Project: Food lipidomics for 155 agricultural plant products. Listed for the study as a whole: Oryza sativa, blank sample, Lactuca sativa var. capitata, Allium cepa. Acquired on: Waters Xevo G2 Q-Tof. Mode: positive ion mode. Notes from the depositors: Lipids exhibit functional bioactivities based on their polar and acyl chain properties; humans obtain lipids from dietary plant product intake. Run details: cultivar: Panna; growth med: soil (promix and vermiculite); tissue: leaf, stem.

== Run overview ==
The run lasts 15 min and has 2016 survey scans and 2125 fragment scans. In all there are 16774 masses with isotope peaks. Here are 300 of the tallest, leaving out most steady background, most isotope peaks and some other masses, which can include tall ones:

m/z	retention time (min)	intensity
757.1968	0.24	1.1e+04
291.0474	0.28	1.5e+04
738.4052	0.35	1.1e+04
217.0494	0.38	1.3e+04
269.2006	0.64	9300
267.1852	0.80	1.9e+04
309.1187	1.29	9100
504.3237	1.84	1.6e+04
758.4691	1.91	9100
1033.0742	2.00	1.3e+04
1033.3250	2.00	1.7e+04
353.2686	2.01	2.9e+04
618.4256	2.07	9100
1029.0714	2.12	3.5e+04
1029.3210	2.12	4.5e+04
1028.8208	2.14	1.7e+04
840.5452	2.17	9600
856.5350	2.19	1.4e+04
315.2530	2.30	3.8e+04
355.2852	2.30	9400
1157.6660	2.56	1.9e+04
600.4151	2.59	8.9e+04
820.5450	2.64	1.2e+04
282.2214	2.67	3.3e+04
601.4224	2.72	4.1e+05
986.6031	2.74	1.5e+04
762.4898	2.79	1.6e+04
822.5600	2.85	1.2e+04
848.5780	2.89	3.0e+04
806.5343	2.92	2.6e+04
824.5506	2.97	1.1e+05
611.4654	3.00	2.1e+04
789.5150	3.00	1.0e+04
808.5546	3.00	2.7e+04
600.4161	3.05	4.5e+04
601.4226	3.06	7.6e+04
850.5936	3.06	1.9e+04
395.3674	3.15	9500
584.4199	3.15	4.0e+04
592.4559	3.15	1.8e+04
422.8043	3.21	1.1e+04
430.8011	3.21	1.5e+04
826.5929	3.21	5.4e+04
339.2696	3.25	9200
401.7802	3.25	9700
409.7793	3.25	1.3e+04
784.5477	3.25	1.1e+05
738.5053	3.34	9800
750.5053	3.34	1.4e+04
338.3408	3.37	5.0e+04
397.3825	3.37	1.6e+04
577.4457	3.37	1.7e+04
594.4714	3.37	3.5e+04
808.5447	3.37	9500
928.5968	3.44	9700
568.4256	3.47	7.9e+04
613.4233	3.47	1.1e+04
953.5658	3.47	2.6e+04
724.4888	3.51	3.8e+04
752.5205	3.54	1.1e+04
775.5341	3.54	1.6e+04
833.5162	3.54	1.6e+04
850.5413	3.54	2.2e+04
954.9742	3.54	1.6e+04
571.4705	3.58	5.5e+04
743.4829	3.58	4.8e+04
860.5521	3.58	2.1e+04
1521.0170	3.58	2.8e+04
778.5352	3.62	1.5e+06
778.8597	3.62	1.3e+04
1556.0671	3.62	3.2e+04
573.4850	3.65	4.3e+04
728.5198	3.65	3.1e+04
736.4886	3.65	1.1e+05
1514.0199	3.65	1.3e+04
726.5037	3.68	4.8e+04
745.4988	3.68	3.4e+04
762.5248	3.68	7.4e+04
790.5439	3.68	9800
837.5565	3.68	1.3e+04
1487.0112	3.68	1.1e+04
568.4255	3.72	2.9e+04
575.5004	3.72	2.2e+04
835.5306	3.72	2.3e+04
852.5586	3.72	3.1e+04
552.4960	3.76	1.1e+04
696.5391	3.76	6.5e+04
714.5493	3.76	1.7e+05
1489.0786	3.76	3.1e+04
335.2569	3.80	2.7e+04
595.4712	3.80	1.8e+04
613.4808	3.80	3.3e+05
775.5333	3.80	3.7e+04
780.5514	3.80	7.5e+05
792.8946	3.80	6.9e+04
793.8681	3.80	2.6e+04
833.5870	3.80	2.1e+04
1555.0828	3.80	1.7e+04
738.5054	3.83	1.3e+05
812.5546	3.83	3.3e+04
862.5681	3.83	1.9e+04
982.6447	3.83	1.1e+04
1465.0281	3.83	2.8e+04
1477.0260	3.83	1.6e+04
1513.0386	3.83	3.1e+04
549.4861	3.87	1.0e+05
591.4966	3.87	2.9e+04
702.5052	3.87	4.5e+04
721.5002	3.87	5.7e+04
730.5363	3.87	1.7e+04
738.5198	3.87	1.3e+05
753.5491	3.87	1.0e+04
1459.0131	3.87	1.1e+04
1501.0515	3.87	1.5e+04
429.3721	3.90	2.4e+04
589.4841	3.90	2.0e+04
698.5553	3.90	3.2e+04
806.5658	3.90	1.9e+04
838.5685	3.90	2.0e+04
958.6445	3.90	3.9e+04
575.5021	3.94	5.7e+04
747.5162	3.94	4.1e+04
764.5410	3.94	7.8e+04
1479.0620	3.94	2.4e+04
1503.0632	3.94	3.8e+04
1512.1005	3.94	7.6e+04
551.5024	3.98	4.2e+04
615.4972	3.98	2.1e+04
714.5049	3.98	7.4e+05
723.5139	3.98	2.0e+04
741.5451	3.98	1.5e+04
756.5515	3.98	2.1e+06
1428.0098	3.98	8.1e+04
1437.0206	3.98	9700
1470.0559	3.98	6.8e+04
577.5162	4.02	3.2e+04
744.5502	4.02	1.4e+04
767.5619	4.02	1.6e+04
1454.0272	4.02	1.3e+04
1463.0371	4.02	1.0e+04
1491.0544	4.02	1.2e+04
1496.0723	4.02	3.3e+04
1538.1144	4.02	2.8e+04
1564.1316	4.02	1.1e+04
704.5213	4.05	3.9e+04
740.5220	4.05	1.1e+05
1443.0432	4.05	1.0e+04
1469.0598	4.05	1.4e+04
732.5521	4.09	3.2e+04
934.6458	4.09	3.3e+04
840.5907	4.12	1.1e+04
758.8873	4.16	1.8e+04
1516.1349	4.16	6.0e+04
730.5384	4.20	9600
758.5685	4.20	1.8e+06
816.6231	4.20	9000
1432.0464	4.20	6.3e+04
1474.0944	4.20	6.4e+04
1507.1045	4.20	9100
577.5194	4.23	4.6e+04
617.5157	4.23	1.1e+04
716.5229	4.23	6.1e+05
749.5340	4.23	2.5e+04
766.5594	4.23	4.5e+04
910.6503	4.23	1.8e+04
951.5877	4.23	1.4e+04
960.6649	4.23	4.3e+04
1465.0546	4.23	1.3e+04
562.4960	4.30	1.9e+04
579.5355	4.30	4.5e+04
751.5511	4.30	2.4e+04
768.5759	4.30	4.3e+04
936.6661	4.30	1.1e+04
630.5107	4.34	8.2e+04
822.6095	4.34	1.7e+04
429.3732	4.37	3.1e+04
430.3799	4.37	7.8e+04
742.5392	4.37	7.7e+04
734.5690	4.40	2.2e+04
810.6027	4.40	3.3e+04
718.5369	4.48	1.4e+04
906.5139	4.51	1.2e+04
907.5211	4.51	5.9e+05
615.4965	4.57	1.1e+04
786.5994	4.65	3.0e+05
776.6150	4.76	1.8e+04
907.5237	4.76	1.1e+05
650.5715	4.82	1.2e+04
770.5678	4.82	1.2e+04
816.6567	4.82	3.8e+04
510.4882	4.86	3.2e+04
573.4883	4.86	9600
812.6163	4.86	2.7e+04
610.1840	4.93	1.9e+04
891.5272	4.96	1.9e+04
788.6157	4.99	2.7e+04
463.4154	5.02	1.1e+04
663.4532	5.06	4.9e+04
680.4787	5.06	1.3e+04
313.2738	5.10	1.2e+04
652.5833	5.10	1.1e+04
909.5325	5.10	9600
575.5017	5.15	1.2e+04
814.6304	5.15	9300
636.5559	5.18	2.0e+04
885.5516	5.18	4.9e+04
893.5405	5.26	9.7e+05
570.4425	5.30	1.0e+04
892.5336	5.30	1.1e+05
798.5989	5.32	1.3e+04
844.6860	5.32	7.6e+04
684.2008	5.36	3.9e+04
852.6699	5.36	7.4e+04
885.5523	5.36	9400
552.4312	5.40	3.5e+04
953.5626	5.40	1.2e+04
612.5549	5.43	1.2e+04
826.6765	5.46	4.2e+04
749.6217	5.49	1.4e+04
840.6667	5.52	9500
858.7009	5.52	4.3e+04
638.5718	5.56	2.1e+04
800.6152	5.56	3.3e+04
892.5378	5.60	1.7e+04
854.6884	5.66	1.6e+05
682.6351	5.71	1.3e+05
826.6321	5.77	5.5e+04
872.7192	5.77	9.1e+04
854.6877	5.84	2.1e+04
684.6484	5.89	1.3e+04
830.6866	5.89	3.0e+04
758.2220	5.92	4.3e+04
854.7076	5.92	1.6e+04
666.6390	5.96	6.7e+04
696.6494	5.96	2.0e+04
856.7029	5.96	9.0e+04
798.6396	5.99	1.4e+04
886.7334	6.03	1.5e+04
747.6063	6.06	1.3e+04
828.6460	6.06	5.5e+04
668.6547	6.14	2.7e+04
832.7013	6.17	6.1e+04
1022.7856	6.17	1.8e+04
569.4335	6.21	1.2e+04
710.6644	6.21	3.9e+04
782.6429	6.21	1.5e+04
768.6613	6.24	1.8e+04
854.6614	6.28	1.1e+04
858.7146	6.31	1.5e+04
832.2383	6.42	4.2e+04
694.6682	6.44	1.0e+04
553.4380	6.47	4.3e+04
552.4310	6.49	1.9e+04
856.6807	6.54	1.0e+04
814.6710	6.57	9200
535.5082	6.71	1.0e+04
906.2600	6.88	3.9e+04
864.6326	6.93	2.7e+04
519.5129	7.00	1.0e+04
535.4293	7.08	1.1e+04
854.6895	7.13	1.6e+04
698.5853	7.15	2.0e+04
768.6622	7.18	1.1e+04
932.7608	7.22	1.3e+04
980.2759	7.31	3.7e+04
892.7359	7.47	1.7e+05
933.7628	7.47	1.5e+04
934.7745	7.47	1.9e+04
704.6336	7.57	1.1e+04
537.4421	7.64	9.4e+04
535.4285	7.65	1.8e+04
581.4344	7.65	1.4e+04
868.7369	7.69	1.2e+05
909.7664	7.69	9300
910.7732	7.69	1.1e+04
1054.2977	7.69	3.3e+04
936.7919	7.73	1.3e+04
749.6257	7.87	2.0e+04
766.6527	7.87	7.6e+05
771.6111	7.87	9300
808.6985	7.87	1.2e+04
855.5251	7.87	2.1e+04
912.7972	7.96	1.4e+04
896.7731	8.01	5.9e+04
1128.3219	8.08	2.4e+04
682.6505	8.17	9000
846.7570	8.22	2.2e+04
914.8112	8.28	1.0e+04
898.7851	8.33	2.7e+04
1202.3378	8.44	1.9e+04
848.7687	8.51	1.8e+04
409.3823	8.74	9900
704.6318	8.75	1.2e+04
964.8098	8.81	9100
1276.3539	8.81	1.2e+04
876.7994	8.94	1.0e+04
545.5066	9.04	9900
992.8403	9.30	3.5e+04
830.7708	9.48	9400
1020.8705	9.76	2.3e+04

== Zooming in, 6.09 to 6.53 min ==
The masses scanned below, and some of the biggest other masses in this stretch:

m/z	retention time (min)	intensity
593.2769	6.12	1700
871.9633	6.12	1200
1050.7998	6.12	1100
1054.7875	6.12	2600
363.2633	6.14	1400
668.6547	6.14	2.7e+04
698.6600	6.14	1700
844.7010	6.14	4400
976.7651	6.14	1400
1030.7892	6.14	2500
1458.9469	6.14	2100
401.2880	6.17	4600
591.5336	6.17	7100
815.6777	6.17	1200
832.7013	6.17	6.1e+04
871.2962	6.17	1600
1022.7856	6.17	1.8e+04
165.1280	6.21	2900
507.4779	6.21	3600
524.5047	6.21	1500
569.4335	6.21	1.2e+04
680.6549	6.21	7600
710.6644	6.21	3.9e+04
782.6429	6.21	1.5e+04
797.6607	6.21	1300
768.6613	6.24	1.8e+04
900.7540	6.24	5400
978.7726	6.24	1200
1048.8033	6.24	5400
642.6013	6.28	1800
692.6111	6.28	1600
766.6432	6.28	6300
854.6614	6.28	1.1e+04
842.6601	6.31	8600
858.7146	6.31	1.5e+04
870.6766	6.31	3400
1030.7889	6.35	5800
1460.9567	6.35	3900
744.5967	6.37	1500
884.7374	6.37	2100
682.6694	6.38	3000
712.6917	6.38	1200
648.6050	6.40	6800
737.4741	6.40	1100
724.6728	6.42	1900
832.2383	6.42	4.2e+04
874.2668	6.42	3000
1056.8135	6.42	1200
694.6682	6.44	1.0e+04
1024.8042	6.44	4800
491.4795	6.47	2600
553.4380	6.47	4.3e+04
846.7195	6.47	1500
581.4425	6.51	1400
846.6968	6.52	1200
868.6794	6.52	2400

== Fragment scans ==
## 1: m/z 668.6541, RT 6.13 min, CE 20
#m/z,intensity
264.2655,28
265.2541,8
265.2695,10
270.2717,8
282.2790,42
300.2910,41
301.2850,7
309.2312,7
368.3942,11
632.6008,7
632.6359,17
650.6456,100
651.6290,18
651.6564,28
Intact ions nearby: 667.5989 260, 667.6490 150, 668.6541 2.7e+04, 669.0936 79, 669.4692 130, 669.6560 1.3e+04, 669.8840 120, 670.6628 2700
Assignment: Probably Cer 42:0;O3, C42H85NO4, as [M+H]+.
Peak formulas, by exact mass:
- 265.2541 = C18H33O+
- 282.2790 = C18H36NO+
- 300.2910 = C18H38NO2+
- 632.6359 = C42H82NO2+
- 650.6456 = C42H84NO3+
- 651.6290 = C42H83O4+

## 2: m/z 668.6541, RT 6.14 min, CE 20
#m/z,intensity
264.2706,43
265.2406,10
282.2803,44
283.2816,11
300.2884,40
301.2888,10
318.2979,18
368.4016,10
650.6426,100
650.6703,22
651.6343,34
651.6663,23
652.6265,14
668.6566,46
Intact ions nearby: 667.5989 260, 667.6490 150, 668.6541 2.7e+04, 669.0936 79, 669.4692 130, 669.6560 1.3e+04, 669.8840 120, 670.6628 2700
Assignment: A weak lead: Cer 42:0;O3, C42H85NO4, [M+H]+. This scan alone may not settle the call.
Peak formulas, by exact mass:
- 264.2706 = C18H34N+
- 282.2803 = C18H36NO+
- 300.2884 = C18H38NO2+
- 318.2979 = C18H40NO3+
- 650.6426 = C42H84NO3+
- 651.6343 = C42H83O4+
- 652.6265 = C41H82NO4+
- 668.6566 = C42H86NO4+ (precursor)

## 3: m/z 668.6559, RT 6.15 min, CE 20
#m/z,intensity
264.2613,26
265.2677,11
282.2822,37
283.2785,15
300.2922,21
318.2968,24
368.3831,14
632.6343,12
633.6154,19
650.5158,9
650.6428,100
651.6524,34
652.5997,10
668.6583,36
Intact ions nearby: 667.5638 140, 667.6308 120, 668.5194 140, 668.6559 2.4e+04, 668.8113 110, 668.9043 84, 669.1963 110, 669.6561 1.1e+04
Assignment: Probably Cer 42:0;O3, C42H85NO4, as [M+H]+.
Peak formulas, by exact mass:
- 282.2822 = C18H36NO+
- 300.2922 = C18H38NO2+
- 318.2968 = C18H40NO3+
- 632.6343 = C42H82NO2+
- 633.6154 = C42H81O3+
- 650.6428 = C42H84NO3+
- 668.6583 = C42H86NO4+ (precursor)

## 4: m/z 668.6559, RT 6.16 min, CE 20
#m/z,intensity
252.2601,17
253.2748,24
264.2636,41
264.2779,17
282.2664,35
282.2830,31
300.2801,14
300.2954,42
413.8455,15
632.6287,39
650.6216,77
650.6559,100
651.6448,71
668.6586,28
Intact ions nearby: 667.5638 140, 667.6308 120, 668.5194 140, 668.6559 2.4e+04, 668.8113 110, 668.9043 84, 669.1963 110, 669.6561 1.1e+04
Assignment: Tentative composition C42H86NO4+. Some main peaks are unassigned, so the spectrum may be mixed.

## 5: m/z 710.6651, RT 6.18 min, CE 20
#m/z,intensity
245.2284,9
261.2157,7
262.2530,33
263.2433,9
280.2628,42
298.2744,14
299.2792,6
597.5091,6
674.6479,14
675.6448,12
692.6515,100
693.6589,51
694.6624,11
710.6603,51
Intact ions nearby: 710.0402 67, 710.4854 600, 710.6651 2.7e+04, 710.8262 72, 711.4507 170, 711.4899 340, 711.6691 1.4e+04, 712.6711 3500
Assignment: Likely formula C44H87NO5 ([M+H]+, ion C44H88NO5+). Likely class: Sphingolipids.
Peak formulas, by exact mass:
- 245.2284 = C18H29+
- 262.2530 = C18H32N+
- 280.2628 = C18H34NO+
- 298.2744 = C18H36NO2+
- 674.6479 = C44H84NO3+
- 692.6515 = C44H86NO4+
- 710.6603 = C44H88NO5+ (precursor)

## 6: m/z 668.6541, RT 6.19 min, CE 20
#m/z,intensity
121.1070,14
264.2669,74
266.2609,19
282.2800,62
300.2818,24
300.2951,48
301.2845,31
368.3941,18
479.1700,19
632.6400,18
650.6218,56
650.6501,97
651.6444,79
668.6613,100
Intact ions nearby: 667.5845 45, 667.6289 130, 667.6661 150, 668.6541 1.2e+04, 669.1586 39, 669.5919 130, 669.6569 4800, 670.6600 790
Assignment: A weak lead: Cer 42:0;O3, C42H85NO4, [M+H]+.
Peak formulas, by exact mass:
- 264.2669 = C18H34N+
- 282.2800 = C18H36NO+
- 632.6400 = C42H82NO2+
- 650.6501 = C42H84NO3+
- 668.6613 = C42H86NO4+ (precursor)

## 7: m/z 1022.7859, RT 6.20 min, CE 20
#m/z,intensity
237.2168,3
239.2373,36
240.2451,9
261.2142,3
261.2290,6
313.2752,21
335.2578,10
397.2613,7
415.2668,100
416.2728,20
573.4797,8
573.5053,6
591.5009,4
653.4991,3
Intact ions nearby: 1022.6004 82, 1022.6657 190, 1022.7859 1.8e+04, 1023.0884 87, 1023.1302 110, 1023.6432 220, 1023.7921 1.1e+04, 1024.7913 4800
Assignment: [M+NH4]+ of C59H104O12; a weak lead is CCC=CCC=CCC=CCCCCCCCC(=O)OCC(COC1OC(C(=O)O)C(O)C(O)C1OC(=O)CCCCCCCCCCCCCCC)OC(=O)CCCCCCCCCCCCCCC or something close to it. Likely class: Organooxygen compounds.
Peak formulas, by exact mass:
- 239.2373 = C16H31O+
- 313.2752 = C19H37O3+
- 335.2578 = C21H35O3+
- 573.5053 = C34H69O6+
- 591.5009 = C37H67O5+

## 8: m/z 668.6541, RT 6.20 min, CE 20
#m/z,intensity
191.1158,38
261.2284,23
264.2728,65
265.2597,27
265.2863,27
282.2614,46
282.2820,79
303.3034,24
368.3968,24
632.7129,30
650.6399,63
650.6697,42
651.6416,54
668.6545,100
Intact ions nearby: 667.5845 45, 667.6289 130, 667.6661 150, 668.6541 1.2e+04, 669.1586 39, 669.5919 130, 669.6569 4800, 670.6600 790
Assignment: A weak lead: Cer 42:0;O3, C42H85NO4, [M+H]+.

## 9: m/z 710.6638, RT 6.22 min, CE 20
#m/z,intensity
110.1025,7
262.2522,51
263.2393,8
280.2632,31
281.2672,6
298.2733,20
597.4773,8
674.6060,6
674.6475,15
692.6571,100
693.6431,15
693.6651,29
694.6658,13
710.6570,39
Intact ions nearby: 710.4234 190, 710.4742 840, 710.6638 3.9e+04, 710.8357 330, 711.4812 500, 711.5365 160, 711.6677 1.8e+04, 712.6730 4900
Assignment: Likely formula C44H87NO5 ([M+H]+, ion C44H88NO5+). Likely class: Sphingolipids.
Peak formulas, by exact mass:
- 262.2522 = C18H32N+
- 263.2393 = C18H31O+
- 280.2632 = C18H34NO+
- 298.2733 = C18H36NO2+
- 674.6475 = C44H84NO3+
- 692.6571 = C44H86NO4+
- 693.6431 = C44H85O5+

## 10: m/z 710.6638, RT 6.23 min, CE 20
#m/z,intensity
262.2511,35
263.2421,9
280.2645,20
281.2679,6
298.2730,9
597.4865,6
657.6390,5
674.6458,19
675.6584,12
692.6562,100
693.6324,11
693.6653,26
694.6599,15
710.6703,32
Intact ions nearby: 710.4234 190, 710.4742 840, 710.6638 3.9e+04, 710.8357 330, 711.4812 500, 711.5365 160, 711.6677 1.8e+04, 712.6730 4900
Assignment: Likely formula C44H87NO5 ([M+H]+, ion C44H88NO5+). Likely class: Sphingolipids.
Peak formulas, by exact mass:
- 262.2511 = C18H32N+
- 280.2645 = C18H34NO+
- 298.2730 = C18H36NO2+
- 657.6390 = C41H85O5+
- 674.6458 = C44H84NO3+
- 692.6562 = C44H86NO4+
- 693.6324 = C44H85O5+
- 710.6703 = C44H88NO5+ (precursor)

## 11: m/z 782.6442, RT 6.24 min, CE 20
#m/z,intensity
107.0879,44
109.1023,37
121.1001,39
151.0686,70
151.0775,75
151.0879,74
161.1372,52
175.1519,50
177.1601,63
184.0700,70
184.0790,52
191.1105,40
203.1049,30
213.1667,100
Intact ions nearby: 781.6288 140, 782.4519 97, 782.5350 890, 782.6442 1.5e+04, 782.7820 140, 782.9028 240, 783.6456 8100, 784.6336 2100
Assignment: Low-mass fragments fit 109.1023 C8H13+.

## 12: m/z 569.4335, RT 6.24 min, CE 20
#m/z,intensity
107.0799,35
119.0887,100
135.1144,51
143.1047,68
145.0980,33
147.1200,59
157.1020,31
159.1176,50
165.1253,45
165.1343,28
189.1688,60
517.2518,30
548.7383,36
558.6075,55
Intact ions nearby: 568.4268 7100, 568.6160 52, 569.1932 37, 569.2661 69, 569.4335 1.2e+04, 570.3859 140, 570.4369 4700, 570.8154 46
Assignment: Tentative composition C40H57O2+. The call may need more than this one scan. Some main peaks are unassigned, so the spectrum may be mixed.

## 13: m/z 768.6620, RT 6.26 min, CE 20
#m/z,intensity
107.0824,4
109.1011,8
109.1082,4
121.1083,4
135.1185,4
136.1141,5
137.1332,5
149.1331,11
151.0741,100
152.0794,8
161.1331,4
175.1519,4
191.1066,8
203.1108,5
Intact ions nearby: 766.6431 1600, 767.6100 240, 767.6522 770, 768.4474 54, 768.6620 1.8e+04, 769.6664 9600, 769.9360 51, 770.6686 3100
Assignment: Likely formula C53H82O2 ([M+NH4]+, ion C53H86NO2+).
Chance of each structure for C53H82O2 [M+NH4]+:
- plastochromanol 8, CC(C)=CCCC(C)=CCCC(C)=CCCC(C)=CCCC(C)=CCCC(C)=CCCC(C)=CCCC(C)=CCCC1(C)CCc2cc(O)c(C)c(C)c2O1, p=14%
- plastoquinol-9, CC(C)=CCCC(C)=CCCC(C)=CCCC(C)=CCCC(C)=CCCC(C)=CCCC(C)=CCCC(C)=CCCC(C)=CCc1cc(O)c(C)c(C)c1O, p=12%
- none of these, p=74%
Peak formulas, by exact mass:
- 109.1011 = C8H13+
- 135.1185 = C10H15+
- 137.1332 = C10H17+
- 149.1331 = C11H17+
- 151.0741 = C9H11O2+
- 191.1066 = C12H15O2+

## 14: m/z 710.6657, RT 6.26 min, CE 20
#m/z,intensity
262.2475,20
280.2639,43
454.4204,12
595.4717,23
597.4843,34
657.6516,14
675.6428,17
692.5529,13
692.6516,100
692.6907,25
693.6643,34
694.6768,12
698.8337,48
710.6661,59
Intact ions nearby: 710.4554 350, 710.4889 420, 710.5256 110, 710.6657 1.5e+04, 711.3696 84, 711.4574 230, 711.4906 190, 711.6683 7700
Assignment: Probably Cer 44:1;O4, C44H87NO5, as [M+H]+.
Peak formulas, by exact mass:
- 280.2639 = C18H34NO+
- 454.4204 = C28H56NO3+
- 692.6516 = C44H86NO4+
- 710.6661 = C44H88NO5+ (precursor)

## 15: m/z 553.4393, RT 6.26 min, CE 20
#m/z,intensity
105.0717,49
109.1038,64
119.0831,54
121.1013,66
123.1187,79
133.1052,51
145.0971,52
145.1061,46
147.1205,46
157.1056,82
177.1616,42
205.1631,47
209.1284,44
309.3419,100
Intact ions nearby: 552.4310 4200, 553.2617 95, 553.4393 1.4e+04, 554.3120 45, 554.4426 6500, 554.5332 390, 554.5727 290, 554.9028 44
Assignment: Tentative composition C40H57O+. This scan alone may not settle the call. Some main peaks are unassigned, so the spectrum may be mixed.

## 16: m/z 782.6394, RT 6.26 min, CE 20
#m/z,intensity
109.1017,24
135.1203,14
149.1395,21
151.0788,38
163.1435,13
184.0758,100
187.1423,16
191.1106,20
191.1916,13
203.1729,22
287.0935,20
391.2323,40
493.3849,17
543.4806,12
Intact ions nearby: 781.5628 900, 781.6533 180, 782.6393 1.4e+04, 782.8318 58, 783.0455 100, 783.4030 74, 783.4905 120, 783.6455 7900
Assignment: Low-mass fragments fit 149.1395 C5H17N4O+, 109.1017 C8H13+.

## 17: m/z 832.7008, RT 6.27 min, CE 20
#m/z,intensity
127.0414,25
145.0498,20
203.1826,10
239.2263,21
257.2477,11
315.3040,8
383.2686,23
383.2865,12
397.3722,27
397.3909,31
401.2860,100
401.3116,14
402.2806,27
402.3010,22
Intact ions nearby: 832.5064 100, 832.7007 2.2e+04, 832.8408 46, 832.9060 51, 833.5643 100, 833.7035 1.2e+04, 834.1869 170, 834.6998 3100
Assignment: Tentative composition C51H94NO7+.
Peak formulas, by exact mass:
- 145.0498 = C6H9O4+
- 257.2477 = C16H33O2+
- 315.3040 = C23H39+
- 402.3010 = C25H40NO3+

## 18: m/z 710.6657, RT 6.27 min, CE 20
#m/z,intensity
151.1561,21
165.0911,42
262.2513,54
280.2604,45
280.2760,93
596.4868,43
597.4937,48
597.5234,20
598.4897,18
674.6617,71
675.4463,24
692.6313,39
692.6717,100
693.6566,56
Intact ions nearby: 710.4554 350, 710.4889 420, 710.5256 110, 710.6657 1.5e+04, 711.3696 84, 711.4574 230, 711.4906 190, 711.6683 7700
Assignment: Composition C44H88NO5+; not identified further. This scan alone may not settle the call.

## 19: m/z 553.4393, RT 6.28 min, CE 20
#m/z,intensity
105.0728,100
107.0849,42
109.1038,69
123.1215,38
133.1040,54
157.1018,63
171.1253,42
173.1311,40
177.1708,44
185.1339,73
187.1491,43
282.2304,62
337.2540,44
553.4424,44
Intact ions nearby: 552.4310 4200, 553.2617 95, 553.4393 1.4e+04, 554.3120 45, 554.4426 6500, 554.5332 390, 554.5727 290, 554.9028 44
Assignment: Tentative composition C40H57O+. This scan alone may not settle the call. Some main peaks are unassigned, so the spectrum may be mixed.

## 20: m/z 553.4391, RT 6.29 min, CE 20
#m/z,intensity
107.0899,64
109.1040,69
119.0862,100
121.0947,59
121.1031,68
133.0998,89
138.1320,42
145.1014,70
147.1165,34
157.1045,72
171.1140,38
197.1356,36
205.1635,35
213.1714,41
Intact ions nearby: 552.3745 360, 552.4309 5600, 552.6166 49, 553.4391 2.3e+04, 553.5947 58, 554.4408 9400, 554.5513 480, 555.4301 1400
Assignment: Tentative composition C40H57O+. This scan alone may not settle the call. Some main peaks are unassigned, so the spectrum may be mixed.

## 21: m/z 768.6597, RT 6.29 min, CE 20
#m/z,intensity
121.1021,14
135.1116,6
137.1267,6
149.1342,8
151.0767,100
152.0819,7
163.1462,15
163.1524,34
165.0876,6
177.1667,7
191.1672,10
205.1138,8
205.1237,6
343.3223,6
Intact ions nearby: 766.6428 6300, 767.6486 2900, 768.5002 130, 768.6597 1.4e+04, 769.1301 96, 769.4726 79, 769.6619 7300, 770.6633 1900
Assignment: Likely formula C53H82O2 ([M+NH4]+, ion C53H86NO2+). This scan alone may not settle the call.
Chance of each structure for C53H82O2 [M+NH4]+:
- plastochromanol 8, CC(C)=CCCC(C)=CCCC(C)=CCCC(C)=CCCC(C)=CCCC(C)=CCCC(C)=CCCC(C)=CCCC1(C)CCc2cc(O)c(C)c(C)c2O1, p=23%
- plastoquinol-9, CC(C)=CCCC(C)=CCCC(C)=CCCC(C)=CCCC(C)=CCCC(C)=CCCC(C)=CCCC(C)=CCCC(C)=CCc1cc(O)c(C)c(C)c1O, p=10%
- none of these, p=67%
Peak formulas, by exact mass:
- 121.1021 = C9H13+
- 149.1342 = C11H17+
- 151.0767 = C9H11O2+
- 205.1237 = C13H17O2+

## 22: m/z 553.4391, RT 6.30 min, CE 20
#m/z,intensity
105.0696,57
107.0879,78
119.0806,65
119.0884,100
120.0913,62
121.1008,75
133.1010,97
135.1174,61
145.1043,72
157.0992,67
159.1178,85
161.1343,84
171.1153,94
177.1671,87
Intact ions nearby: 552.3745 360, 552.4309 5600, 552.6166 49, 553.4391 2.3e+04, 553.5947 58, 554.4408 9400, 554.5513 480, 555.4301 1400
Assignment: Tentative composition C40H57O+. Some main peaks are unassigned, so the spectrum may be mixed.

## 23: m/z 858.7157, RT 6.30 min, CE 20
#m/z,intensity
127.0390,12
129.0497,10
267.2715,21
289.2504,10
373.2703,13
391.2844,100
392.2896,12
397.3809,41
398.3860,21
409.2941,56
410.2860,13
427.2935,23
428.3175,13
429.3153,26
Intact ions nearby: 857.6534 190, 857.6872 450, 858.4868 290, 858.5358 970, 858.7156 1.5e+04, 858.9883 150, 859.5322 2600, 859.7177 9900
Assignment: Tentative composition C53H96NO7+.
Peak formulas, by exact mass:
- 127.0390 = C6H7O3+
- 289.2504 = C20H33O+
- 373.2703 = C24H37O3+
- 391.2844 = C24H39O4+
- 397.3809 = C29H49+
- 409.2941 = C24H41O5+
- 428.3175 = C27H42NO3+
- 429.3153 = C31H41O+

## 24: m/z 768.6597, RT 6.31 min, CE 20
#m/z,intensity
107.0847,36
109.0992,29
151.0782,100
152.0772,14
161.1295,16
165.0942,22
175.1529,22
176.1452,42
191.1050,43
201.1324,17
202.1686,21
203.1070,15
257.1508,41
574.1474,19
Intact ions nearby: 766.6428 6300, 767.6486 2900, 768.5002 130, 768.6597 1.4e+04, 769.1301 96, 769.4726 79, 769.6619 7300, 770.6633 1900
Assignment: Composition C53H86NO2+; not identified further. This scan alone may not settle the call. Some main peaks are unassigned, so the spectrum may be mixed.

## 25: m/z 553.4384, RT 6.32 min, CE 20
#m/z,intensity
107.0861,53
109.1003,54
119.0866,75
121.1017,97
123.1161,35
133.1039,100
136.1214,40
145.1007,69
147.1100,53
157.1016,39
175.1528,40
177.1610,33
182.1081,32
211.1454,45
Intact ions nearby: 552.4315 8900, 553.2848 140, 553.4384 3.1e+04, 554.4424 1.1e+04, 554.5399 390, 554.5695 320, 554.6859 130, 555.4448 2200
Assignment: Tentative composition C40H57O+. This scan alone may not settle the call.
Chance of each structure for C40H56O [M+H]+:
- beta-Cryptoxanthin, CC(C=CC=C(C)C=CC1=C(C)CCCC1(C)C)=CC=CC=C(C)C=CC=C(C)C=CC1=C(C)CC(O)CC1(C)C, p=25%
- Rubixanthin, CC(C)=CCCC(C)=CC=CC(C)=CC=CC(C)=CC=CC=C(C)C=CC=C(C)C=CC1=C(C)CC(O)CC1(C)C, p=9%
- Zeinoxanthin, CC(C=CC=C(C)C=CC1=C(C)CC(O)CC1(C)C)=CC=CC=C(C)C=CC=C(C)C=CC1C(C)=CCCC1(C)C, p=6%
- Mutatochrome, CC(C=CC=C(C)C=CC1=C(C)CCCC1(C)C)=CC=CC=C(C)C=CC=C(C)C1C=C2C(C)(C)CCCC2(C)O1, p=3%
- none of these, p=57%
Peak formulas, by exact mass:
- 107.0861 = C8H11+
- 109.1003 = C8H13+
- 119.0866 = C9H11+
- 121.1017 = C9H13+
- 123.1161 = C9H15+
- 145.1007 = C11H13+
- 157.1016 = C12H13+

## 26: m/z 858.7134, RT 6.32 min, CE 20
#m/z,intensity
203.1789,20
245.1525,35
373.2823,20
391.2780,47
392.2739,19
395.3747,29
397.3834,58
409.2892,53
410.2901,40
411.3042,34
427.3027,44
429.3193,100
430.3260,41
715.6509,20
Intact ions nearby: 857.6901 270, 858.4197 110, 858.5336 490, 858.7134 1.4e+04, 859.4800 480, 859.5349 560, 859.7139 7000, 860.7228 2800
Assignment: Composition C53H96NO7+; not identified further. Likely class: Steroids and steroid derivatives. This scan alone may not settle the call.
Peak formulas, by exact mass:
- 203.1789 = C15H23+
- 245.1525 = C16H21O2+
- 397.3834 = C29H49+
- 409.2892 = C31H37+
- 410.2901 = C23H40NO5+
- 411.3042 = C31H39+
- 715.6509 = C43H87O7+

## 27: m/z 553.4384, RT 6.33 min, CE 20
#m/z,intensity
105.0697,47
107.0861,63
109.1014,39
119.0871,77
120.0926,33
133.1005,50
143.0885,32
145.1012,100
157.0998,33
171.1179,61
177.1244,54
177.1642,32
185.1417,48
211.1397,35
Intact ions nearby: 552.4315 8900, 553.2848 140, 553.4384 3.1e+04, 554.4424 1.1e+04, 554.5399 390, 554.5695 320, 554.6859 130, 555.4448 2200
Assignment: Tentative composition C40H57O+. This scan alone may not settle the call.
Chance of each structure for C40H56O [M+H]+:
- Rubixanthin, CC(C)=CCCC(C)=CC=CC(C)=CC=CC(C)=CC=CC=C(C)C=CC=C(C)C=CC1=C(C)CC(O)CC1(C)C, p=15%
- beta-Cryptoxanthin, CC(C=CC=C(C)C=CC1=C(C)CCCC1(C)C)=CC=CC=C(C)C=CC=C(C)C=CC1=C(C)CC(O)CC1(C)C, p=9%
- Zeinoxanthin, CC(C=CC=C(C)C=CC1=C(C)CC(O)CC1(C)C)=CC=CC=C(C)C=CC=C(C)C=CC1C(C)=CCCC1(C)C, p=7%
- none of these, p=69%
Peak formulas, by exact mass:
- 105.0697 = C8H9+
- 107.0861 = C8H11+
- 109.1014 = C8H13+
- 119.0871 = C9H11+
- 133.1005 = C10H13+
- 145.1012 = C11H13+
- 157.0998 = C12H13+
- 171.1179 = C13H15+
- 177.1642 = C13H21+

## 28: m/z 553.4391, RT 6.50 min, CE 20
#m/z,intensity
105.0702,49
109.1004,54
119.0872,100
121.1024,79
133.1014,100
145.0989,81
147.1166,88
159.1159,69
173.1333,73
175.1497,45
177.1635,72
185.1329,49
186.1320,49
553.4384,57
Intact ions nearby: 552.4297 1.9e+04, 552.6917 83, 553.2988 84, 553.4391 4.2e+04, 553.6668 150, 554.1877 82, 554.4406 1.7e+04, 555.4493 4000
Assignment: Likely formula C40H56O ([M+H]+, ion C40H57O+).
Chance of each structure for C40H56O [M+H]+:
- beta-Cryptoxanthin, CC(C=CC=C(C)C=CC1=C(C)CCCC1(C)C)=CC=CC=C(C)C=CC=C(C)C=CC1=C(C)CC(O)CC1(C)C, p=30%
- Rubixanthin, CC(C)=CCCC(C)=CC=CC(C)=CC=CC(C)=CC=CC=C(C)C=CC=C(C)C=CC1=C(C)CC(O)CC1(C)C, p=10%
- beta-carotene 5,6-epoxide, CC(C=CC=C(C)C=CC1=C(C)CCCC1(C)C)=CC=CC=C(C)C=CC=C(C)C=CC12OC1(C)CCCC2(C)C, p=3%
- none of these, p=57%
Peak formulas, by exact mass:
- 105.0702 = C8H9+
- 109.1004 = C8H13+
- 119.0872 = C9H11+
- 121.1024 = C9H13+
- 133.1014 = C10H13+
- 147.1166 = C11H15+
- 159.1159 = C12H15+
- 173.1333 = C13H17+
- 175.1497 = C13H19+
- 177.1635 = C13H21+
- 185.1329 = C14H17+
- 553.4384 = C40H57O+ (precursor)

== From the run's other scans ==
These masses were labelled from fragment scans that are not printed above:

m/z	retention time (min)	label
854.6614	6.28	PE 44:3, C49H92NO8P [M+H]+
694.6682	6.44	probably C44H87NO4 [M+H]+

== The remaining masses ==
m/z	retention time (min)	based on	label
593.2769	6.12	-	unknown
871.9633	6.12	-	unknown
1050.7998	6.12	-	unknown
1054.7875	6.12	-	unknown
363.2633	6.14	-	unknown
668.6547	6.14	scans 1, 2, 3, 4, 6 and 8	likely Cer 42:0;O3, C42H85NO4 [M+H]+
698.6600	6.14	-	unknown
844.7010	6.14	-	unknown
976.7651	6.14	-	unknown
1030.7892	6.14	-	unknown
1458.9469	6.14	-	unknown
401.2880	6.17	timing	probably an in-source fragment of the molecule that gives 832.7013 (tentatively C51H94NO7+)
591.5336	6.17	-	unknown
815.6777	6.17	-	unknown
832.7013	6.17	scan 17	tentatively C51H94NO7+
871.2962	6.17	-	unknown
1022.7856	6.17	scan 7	tentatively CCC=CCC=CCC=CCCCCCCCC(=O)OCC(COC1OC(C(=O)O)C(O)C(O)C1OC(=O)CCCCCCCCCCCCCCC)OC(=O)CCCCCCCCCCCCCCC or an isomer, C59H104O12 [M+NH4]+
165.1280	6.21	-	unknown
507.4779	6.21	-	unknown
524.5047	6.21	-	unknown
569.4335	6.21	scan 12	tentatively C40H57O2+ (the spectrum may be mixed)
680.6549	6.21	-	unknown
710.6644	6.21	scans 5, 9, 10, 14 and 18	likely Cer 44:1;O4, C44H87NO5 [M+H]+
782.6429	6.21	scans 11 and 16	unknown
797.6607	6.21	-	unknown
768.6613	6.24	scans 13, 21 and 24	probably C53H82O2 [M+NH4]+
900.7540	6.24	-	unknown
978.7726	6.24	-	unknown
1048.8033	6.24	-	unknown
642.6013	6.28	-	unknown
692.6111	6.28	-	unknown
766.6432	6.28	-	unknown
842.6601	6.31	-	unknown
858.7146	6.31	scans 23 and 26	tentatively C53H96NO7+
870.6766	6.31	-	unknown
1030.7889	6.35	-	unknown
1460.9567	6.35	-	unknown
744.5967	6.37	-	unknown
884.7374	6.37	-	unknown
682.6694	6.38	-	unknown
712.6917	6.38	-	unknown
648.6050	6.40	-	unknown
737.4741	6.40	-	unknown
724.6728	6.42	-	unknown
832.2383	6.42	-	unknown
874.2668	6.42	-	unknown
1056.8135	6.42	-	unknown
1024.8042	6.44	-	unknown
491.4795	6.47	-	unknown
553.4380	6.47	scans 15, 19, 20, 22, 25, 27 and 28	probably C40H56O [M+H]+
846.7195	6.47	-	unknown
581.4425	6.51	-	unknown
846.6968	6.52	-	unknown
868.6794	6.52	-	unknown